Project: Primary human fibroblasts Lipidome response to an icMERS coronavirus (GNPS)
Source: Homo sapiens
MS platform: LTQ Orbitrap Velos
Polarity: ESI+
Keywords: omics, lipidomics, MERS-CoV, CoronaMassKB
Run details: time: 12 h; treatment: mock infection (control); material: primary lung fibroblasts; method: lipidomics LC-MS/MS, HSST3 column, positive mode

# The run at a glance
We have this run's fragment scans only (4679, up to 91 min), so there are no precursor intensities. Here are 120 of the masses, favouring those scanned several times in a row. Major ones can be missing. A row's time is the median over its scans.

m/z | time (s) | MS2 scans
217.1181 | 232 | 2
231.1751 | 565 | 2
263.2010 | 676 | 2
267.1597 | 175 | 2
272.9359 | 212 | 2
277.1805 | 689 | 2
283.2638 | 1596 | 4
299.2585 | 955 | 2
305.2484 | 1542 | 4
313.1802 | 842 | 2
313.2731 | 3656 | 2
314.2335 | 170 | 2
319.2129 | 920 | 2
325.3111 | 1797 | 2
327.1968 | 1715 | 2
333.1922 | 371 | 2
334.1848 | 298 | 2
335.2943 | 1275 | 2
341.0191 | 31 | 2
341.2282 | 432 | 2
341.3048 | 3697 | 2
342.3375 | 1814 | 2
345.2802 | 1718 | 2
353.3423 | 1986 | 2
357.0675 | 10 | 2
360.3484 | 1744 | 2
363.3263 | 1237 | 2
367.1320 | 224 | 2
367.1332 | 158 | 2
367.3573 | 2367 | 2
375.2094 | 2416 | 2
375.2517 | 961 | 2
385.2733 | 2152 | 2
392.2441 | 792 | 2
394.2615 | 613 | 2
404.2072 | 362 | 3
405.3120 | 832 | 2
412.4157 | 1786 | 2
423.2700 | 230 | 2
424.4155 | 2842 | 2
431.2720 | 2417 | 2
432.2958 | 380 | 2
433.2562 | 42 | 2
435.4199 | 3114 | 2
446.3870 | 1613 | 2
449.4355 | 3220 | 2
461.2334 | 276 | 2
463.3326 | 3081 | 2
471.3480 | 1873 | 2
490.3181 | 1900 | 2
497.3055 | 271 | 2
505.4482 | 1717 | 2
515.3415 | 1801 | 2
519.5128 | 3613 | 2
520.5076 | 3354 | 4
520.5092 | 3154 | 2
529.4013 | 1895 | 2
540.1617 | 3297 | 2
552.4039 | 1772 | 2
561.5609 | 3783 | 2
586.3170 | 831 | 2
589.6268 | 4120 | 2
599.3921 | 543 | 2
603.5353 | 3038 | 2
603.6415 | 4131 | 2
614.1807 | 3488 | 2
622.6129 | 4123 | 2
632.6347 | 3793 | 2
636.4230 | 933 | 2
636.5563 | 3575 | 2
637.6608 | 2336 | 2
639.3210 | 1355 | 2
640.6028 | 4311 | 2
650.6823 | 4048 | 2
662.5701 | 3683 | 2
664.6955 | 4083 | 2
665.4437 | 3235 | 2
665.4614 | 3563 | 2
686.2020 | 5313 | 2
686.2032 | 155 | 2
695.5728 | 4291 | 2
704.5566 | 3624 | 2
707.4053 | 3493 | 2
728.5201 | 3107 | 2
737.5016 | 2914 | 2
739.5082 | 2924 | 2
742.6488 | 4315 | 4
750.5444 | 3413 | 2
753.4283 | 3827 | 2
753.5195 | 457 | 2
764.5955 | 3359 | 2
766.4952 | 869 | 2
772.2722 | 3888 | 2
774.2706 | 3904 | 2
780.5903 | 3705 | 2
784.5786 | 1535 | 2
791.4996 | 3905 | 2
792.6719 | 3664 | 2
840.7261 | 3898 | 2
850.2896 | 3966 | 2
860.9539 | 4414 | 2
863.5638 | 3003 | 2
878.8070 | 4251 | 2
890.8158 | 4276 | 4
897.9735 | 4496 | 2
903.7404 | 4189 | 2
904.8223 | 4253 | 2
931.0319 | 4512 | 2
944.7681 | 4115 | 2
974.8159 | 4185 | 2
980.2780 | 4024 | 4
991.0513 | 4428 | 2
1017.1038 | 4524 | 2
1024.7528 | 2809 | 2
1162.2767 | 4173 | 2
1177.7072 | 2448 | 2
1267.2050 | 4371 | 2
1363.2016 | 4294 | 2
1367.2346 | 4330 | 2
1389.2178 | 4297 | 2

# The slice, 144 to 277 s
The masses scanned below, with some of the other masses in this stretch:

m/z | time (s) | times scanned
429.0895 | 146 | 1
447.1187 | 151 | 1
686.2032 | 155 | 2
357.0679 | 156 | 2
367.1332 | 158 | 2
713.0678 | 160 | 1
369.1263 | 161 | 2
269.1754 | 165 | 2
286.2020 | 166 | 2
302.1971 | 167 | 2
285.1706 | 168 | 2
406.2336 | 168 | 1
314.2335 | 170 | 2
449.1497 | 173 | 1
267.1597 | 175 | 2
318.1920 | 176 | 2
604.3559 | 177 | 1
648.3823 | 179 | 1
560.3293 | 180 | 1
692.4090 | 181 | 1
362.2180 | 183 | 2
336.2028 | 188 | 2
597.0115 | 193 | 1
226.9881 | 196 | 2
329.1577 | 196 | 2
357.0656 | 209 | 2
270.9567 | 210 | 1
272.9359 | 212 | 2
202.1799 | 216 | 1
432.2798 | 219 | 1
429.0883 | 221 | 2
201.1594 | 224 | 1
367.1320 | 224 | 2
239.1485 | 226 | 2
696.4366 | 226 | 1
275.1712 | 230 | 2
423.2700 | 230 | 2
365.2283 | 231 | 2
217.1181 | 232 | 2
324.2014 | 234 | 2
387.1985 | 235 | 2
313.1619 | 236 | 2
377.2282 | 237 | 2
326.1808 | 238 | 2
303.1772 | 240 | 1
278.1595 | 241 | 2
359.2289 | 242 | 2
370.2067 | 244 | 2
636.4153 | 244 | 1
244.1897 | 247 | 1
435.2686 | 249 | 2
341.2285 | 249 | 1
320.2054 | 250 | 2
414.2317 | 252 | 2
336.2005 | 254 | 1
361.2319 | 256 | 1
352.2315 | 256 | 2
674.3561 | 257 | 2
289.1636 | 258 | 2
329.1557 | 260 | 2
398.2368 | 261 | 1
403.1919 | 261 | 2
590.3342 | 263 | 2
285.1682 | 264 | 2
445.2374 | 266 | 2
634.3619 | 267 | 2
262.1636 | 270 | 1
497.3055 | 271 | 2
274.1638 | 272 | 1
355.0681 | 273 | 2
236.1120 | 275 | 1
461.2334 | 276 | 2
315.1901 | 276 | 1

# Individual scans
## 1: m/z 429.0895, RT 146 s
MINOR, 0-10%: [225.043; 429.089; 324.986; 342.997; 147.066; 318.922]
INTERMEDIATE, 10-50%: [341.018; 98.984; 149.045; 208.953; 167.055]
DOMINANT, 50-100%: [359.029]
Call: Likely siloxane background ion. (p = 0.95)

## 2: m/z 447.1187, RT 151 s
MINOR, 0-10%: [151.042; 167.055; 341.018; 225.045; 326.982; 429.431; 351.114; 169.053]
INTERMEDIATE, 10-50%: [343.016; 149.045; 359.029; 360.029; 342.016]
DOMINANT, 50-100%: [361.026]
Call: Not annotated.

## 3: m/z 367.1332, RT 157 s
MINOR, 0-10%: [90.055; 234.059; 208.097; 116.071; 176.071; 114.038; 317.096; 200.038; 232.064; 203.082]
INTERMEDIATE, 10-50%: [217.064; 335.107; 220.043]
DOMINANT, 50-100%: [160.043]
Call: Likely formula C17H22N2O5S ([M+H]+, ion C17H23N2O5S+). (p = 0.98).
Candidates for C17H22N2O5S [M+H]+, with the chance of each:
- COC(=O)C(NC(=O)Cc1ccccc1)C1NC(C(=O)O)C(C)(C)S1: 0.62
- not listed: 0.38
Peaks:
- m/z 90.055 C3H8NO2+
- m/z 114.038 C5H8NS+
- m/z 116.071 C5H10NO2+
- m/z 160.043 C6H10NO2S+
- m/z 176.071 C10H10NO2+ (loss of C7H13NO3S)
- m/z 200.038 C8H10NO3S+ (loss of C9H13NO2)
- m/z 203.082 C11H11N2O2+ (loss of C6H12O3S)
- m/z 208.097 C11H14NO3+ (loss of C6H9NO2S)
- m/z 220.043 C11H10NO2S+ (loss of C6H13NO3)
- m/z 232.064 C9H14NO4S+ (loss of C8H9NO)
- m/z 234.059 C12H12NO2S+ (loss of C5H11NO3)
- m/z 317.096 C16H17N2O3S+
- m/z 335.107 C16H19N2O4S+ (loss of CH4O)

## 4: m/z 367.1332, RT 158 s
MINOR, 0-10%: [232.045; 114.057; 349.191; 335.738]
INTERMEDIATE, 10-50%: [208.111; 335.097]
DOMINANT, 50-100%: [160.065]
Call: Ion formula C17H23N2O5S+; adduct and structure open. A better scan would help confirm this.

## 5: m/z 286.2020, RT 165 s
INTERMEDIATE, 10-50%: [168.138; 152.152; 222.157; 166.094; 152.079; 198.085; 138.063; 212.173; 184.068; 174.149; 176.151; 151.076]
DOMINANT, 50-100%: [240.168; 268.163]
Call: Best ion formula, uncertain: C15H28NO4+. A better scan would help confirm this. Some main peaks are unassigned, so the spectrum may be mixed.

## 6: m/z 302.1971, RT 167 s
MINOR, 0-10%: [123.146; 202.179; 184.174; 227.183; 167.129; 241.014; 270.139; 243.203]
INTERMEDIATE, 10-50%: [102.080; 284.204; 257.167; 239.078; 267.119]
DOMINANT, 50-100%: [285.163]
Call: Ion formula C15H28NO5+; adduct and structure open. A better scan would help confirm this. Some main peaks are unassigned, so the spectrum may be mixed.

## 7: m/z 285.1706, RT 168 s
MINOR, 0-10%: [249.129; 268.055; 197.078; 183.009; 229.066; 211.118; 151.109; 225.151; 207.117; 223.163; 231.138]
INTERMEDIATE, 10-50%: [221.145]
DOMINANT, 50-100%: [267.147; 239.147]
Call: Ion formula C15H25O5+; adduct and structure open. A better scan would help confirm this. Some main peaks are unassigned, so the spectrum may be mixed.

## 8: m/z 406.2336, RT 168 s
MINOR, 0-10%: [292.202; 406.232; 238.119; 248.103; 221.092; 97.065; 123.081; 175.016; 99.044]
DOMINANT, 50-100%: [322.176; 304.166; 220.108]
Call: Ranked ion formulas (unconfirmed): C21H32N3O5+ 0.31; C17H38NNaO6P+ 0.18.

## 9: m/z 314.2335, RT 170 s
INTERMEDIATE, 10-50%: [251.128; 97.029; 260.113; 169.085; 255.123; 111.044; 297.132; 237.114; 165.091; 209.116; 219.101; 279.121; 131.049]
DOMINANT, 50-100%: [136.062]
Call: Best ion formula, uncertain: C17H32NO4+. A better scan would help confirm this.

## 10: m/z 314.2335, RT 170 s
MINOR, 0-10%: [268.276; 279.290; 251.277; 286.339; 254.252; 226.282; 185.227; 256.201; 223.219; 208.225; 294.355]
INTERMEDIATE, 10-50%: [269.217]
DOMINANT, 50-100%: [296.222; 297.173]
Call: Best ion formula, uncertain: C17H32NO4+.

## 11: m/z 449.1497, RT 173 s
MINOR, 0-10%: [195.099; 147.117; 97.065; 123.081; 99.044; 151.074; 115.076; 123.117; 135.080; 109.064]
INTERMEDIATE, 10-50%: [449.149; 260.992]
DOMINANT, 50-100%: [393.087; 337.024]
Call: Mass differences fit C4H8 to 393.087. Ranked ion formulas (unconfirmed): C20H25N4O6S+ 0.16.

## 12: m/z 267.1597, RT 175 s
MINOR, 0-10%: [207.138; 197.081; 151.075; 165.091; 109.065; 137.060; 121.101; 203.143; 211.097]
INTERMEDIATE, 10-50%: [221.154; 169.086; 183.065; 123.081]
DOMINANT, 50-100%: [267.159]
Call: Ion formula C15H23O4+; adduct and structure open. (p = 1.00).
Peaks:
- m/z 109.065 C7H9O+ (loss of C8H14O3)
- m/z 121.101 C9H13+ (loss of C6H10O4)
- m/z 123.081 C8H11O+ (loss of C7H12O3)
- m/z 137.060 C8H9O2+ (loss of C7H14O2)
- m/z 151.075 C9H11O2+ (loss of C6H12O2)
- m/z 165.091 C10H13O2+ (loss of C5H10O2)
- m/z 169.086 C9H13O3+ (loss of C6H10O)
- m/z 183.065 C9H11O4+ (loss of C6H12)
- m/z 197.081 C10H13O4+ (loss of C5H10)
- m/z 203.143 C14H19O+ (loss of CH2O2 + H2O)
- m/z 207.138 C13H19O2+ (loss of C2H4O2)
- m/z 211.097 C11H15O4+ (loss of C4H8)
- m/z 221.154 C14H21O2+ (loss of CH2O2)
- m/z 267.159 C15H23O4+ (precursor)

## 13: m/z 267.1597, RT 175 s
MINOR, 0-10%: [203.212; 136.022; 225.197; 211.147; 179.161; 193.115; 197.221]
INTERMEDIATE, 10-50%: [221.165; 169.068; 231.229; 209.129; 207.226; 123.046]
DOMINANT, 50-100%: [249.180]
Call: Ion formula C15H23O4+; adduct and structure open. A better scan would help confirm this. Some main peaks are unassigned, so the spectrum may be mixed.

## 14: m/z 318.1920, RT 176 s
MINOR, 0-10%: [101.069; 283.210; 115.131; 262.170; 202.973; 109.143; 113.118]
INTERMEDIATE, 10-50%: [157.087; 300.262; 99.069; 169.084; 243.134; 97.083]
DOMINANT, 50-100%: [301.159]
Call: Ion formula C15H28NO6+; adduct and structure open. A better scan would help confirm this. Some main peaks are unassigned, so the spectrum may be mixed.

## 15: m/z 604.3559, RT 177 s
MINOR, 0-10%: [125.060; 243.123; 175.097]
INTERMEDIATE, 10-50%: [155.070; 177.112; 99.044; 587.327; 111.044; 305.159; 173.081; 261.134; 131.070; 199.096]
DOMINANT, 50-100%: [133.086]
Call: Likely formula C26H50O14 ([M+NH4]+, ion C26H54NO14+). (p = 0.78).
Peaks:
- m/z 99.044 C5H7O2+
- m/z 111.044 C6H7O2+
- m/z 125.060 C7H9O2+
- m/z 131.070 C6H11O3+
- m/z 133.086 C6H13O3+
- m/z 155.070 C8H11O3+
- m/z 173.081 C8H13O4+
- m/z 175.097 C8H15O4+
- m/z 177.112 C8H17O4+
- m/z 199.096 C10H15O4+
- m/z 243.123 C12H19O5+
- m/z 261.134 C12H21O6+
- m/z 305.159 C14H25O7+
- m/z 587.327 C26H51O14+ (loss of NH3)

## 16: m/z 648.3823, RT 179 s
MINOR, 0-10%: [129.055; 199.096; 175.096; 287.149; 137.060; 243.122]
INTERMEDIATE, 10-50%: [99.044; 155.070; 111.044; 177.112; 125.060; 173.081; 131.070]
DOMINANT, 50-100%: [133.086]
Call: Likely formula C28H54O15 ([M+NH4]+, ion C28H58NO15+). (p = 0.78).
Peaks:
- m/z 99.044 C5H7O2+
- m/z 111.044 C6H7O2+
- m/z 125.060 C7H9O2+
- m/z 129.055 C6H9O3+
- m/z 131.070 C6H11O3+
- m/z 133.086 C6H13O3+
- m/z 137.060 C8H9O2+
- m/z 155.070 C8H11O3+
- m/z 173.081 C8H13O4+
- m/z 175.096 C8H15O4+
- m/z 177.112 C8H17O4+
- m/z 199.096 C10H15O4+
- m/z 243.122 C12H19O5+
- m/z 287.149 C14H23O6+

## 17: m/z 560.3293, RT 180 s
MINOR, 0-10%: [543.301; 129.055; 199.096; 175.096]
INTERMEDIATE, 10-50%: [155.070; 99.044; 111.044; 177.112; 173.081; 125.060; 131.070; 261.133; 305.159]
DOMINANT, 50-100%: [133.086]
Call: Likely formula C24H46O13 ([M+NH4]+, ion C24H50NO13+). (p = 0.81).
Peaks:
- m/z 99.044 C5H7O2+
- m/z 111.044 C6H7O2+
- m/z 125.060 C7H9O2+
- m/z 129.055 C6H9O3+
- m/z 131.070 C6H11O3+
- m/z 133.086 C6H13O3+
- m/z 155.070 C8H11O3+
- m/z 173.081 C8H13O4+
- m/z 175.096 C8H15O4+
- m/z 177.112 C8H17O4+
- m/z 199.096 C10H15O4+
- m/z 261.133 C12H21O6+
- m/z 305.159 C14H25O7+
- m/z 543.301 C24H47O13+ (loss of NH3)

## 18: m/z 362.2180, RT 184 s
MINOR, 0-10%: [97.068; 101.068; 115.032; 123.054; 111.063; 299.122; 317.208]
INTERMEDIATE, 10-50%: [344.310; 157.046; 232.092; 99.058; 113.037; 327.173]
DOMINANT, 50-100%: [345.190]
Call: Likely formula C17H28O7 ([M+NH4]+, ion C17H32NO7+). A better scan would help confirm this. (p = 0.75).
Peaks:
- m/z 345.190 C17H29O7+ (loss of NH3)

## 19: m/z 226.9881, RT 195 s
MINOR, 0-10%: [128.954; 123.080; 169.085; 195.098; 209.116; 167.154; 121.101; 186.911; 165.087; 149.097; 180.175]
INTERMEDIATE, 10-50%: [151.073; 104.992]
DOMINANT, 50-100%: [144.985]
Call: Reads as salt cluster ion (C4H7O5Na4+). (p = 0.97)

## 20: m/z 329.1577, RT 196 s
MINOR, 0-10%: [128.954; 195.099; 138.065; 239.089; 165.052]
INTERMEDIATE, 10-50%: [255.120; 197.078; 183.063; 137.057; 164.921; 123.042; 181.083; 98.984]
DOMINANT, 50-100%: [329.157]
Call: Likely formula C14H26O7 ([M+Na]+, ion C14H26NaO7+). A better scan would help confirm this. (p = 0.76).
Peaks:
- m/z 123.042 C5H8NaO2+
- m/z 137.057 C6H10NaO2+ (loss of C8H16O5)
- m/z 165.052 C7H10NaO3+ (loss of C7H16O4)
- m/z 181.083 C8H14NaO3+ (loss of C6H12O4)
- m/z 183.063 C7H12NaO4+ (loss of C7H14O3)
- m/z 195.099 C9H16NaO3+ (loss of C5H10O4)
- m/z 197.078 C8H14NaO4+ (loss of C6H12O3)
- m/z 239.089 C10H16NaO5+ (loss of C4H10O2)
- m/z 255.120 C11H20NaO5+ (loss of C3H6O2)
- m/z 329.157 C14H26NaO7+ (precursor)

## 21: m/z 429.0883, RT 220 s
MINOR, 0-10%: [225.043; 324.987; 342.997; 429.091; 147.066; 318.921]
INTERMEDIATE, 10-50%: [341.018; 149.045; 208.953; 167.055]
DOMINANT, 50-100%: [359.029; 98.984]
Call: Likely siloxane background ion. (p = 0.95)

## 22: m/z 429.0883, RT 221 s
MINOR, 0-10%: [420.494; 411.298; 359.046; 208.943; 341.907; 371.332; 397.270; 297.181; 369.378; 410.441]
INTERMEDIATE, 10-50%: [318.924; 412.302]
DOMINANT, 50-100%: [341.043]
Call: Likely siloxane background ion. A better scan would help confirm this. (p = 0.93)

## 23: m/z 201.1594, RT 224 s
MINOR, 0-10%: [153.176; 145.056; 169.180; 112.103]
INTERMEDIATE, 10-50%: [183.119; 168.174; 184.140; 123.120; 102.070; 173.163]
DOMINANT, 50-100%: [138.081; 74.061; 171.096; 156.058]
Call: Best ion formula, uncertain: C10H21N2O2+. A better scan would help confirm this. Some main peaks are unassigned, so the spectrum may be mixed.

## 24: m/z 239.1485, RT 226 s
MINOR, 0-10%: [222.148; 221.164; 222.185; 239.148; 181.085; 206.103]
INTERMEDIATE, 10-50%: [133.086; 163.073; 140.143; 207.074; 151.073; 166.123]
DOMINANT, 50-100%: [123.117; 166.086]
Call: [M+H]+ of C10H22O6, probably pentaethylene glycol, OCCOCCOCCOCCOCCO. (p = 0.75).
Candidates for C10H22O6 [M+H]+, with the chance of each:
- pentaethylene glycol, OCCOCCOCCOCCOCCO: 0.75
- not listed: 0.25
Peaks:
- m/z 123.117 C9H15+
- m/z 133.086 C6H13O3+ (piece *CCOCCOCCO)
- m/z 239.148 C10H23O6+ (precursor)

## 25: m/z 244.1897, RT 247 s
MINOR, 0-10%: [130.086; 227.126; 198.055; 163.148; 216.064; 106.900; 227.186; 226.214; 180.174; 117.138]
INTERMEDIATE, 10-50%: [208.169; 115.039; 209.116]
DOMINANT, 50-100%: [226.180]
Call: Tentatively N-Undecanoylglycine, CCCCCCCCCCC(=O)NCC(=O)O or a related isomer (C13H25NO3, [M+H]+). (p = 0.52).
Peaks:
- m/z 115.039 C5H7O3+ (loss of C8H19N)
- m/z 130.086 C6H12NO2+ (loss of C7H14O)
- m/z 163.148 C12H19+
- m/z 180.174 C12H22N+ (loss of CH2O2 + H2O)
- m/z 208.169 C13H22NO+ (loss of 2 H2O)
- m/z 226.180 C13H24NO2+ (loss of H2O)

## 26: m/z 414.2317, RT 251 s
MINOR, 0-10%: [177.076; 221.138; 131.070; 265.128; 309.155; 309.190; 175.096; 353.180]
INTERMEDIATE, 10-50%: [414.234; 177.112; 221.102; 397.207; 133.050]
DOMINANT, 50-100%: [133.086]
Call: Mass differences fit NH3 to 397.207. Ranked ion formulas (unconfirmed): C17H36NO10+ 0.56. Top candidate: [M+NH4]+ of C17H32O10. If C17H36NO10+: fragments: 397.207 C17H33O10+, 265.128 C11H21O7+, 221.138 C10H21O5+, 221.102 C9H17O6+, 177.112 C8H17O4+, 177.076 C7H13O5+, 133.086 C6H13O3+, 133.050 C5H9O4+, 131.070 C6H11O3+.

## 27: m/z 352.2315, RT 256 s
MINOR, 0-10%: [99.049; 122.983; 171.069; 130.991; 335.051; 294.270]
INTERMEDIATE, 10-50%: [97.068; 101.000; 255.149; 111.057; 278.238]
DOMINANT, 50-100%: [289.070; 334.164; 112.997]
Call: Ion formula C16H34NO7+; adduct and structure open. A better scan would help confirm this. Some main peaks are unassigned, so the spectrum may be mixed.

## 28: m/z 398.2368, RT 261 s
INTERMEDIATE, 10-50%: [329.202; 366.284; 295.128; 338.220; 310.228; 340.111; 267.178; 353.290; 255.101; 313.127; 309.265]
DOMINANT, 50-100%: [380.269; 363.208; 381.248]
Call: Best ion formula, uncertain: C17H36NO9+. This ion alone may not settle the call. Some main peaks are unassigned, so the spectrum may be mixed.

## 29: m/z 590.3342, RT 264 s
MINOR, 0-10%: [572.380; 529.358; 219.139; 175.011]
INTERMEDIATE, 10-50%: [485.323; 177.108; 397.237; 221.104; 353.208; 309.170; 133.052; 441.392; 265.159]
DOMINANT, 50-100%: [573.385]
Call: Ion formula C25H52NO14+; adduct and structure open. A better scan would help confirm this. Some main peaks are unassigned, so the spectrum may be mixed.

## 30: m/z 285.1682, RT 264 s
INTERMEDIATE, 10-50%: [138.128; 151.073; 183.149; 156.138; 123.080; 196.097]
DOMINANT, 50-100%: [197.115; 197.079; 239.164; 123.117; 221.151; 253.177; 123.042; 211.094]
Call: Best ion formula, uncertain: C15H25O5+.

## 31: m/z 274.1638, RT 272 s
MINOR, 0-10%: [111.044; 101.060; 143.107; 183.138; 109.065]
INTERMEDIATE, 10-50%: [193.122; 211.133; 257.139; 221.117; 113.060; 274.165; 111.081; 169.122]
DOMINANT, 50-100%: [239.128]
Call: Likely formula C13H20O5 ([M+NH4]+, ion C13H24NO5+). (p = 0.98).
Candidates for C13H20O5 [M+NH4]+, with the chance of each:
- CC1CC(C)(C2OC(=O)C(C)C(O)C2C)OC1=O: 0.37
- CC(=O)C1(C)CC2(O)CC(C)(C(C)=O)OC2(C)O1: 0.08
- not listed: 0.55
Peaks:
- m/z 101.060 C5H9O2+ (loss of C8H15NO3)
- m/z 109.065 C7H9O+ (loss of C6H15NO4)
- m/z 111.044 C6H7O2+ (loss of C7H17NO3)
- m/z 111.081 C7H11O+ (loss of C6H13NO4)
- m/z 113.060 C6H9O2+ (loss of C7H15NO3)
- m/z 143.107 C8H15O2+ (loss of C5H9NO3)
- m/z 169.122 C10H17O2+ (loss of C3H7NO3)
- m/z 183.138 C11H19O2+ (loss of C2H5NO3)
- m/z 193.122 C12H17O2+
- m/z 211.133 C12H19O3+ (loss of CH5NO2)
- m/z 221.117 C13H17O3+ (loss of 2 H2O + NH3)
- m/z 239.128 C13H19O4+ (loss of H2O + NH3)
- m/z 257.139 C13H21O5+ (loss of NH3)
- m/z 274.165 C13H24NO5+ (precursor)

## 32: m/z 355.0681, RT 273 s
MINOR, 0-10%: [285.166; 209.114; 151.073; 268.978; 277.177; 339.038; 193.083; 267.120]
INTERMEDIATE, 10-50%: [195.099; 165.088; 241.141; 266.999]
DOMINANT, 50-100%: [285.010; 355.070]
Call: Likely siloxane background ion. (p = 0.95)

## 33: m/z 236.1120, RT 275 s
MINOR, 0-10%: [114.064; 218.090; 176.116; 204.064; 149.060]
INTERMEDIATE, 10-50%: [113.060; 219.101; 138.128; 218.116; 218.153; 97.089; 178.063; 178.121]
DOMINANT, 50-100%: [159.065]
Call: By mass alone: 138.128 C9H16N+.

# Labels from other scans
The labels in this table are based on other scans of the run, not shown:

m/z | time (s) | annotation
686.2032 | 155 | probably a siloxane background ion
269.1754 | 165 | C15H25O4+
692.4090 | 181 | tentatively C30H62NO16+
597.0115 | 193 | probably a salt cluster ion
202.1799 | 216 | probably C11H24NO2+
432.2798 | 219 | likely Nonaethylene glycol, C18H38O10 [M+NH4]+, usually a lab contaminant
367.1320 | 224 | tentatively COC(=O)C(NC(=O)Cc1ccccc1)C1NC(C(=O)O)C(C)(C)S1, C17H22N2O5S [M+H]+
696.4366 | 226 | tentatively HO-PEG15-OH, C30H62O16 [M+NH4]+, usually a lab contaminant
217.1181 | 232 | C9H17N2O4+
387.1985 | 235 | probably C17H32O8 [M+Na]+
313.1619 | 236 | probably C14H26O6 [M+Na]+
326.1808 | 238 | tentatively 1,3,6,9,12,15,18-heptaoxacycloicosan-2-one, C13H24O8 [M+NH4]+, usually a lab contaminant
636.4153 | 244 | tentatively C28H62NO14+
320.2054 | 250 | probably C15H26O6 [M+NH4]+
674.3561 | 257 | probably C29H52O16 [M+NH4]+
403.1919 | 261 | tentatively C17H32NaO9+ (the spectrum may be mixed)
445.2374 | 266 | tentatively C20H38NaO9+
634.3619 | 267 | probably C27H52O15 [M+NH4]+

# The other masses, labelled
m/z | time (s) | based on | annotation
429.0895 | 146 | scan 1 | probably a siloxane background ion
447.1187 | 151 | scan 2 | unlabelled
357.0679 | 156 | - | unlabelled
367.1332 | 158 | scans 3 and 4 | probably C17H22N2O5S [M+H]+
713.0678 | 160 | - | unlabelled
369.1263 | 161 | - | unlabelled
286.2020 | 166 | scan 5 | tentatively C15H28NO4+ (the spectrum may be mixed)
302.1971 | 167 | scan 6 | probably C15H28NO5+ (the spectrum may be mixed)
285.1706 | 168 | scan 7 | probably C15H25O5+ (the spectrum may be mixed)
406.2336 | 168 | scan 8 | unlabelled
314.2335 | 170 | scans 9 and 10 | tentatively C17H32NO4+
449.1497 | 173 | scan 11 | unlabelled
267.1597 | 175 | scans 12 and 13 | C15H23O4+
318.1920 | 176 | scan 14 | probably C15H28NO6+ (the spectrum may be mixed)
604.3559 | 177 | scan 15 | probably C26H50O14 [M+NH4]+
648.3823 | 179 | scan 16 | probably C28H54O15 [M+NH4]+
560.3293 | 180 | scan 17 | probably C24H46O13 [M+NH4]+
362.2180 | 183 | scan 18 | probably C17H28O7 [M+NH4]+
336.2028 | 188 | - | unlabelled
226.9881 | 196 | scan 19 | probably a salt cluster ion
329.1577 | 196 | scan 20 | probably C14H26O7 [M+Na]+
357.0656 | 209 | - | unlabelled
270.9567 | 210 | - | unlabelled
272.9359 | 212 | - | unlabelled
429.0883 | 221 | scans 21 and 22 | probably a siloxane background ion
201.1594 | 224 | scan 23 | tentatively C10H21N2O2+ (the spectrum may be mixed)
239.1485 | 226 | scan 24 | likely pentaethylene glycol, C10H22O6 [M+H]+, usually a lab contaminant
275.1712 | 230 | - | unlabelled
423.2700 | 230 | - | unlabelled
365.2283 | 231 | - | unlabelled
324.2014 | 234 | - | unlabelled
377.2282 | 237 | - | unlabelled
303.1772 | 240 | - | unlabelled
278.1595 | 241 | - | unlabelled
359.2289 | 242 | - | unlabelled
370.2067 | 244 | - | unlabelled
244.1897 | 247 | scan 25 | tentatively N-Undecanoylglycine or an isomer, C13H25NO3 [M+H]+
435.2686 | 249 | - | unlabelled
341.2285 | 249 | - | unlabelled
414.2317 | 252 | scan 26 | unlabelled
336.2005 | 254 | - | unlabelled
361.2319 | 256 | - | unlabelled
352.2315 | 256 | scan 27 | probably C16H34NO7+ (the spectrum may be mixed)
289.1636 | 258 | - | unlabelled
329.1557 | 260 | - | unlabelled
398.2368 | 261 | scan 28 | tentatively C17H36NO9+ (the spectrum may be mixed)
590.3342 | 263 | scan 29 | probably C25H52NO14+ (the spectrum may be mixed)
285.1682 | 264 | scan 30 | tentatively C15H25O5+
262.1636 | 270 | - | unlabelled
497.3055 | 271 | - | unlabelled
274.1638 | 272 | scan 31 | probably C13H20O5 [M+NH4]+
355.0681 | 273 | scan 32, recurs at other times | probably a siloxane background ion (perhaps background, or a peak's tail)
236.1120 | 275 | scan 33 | unlabelled
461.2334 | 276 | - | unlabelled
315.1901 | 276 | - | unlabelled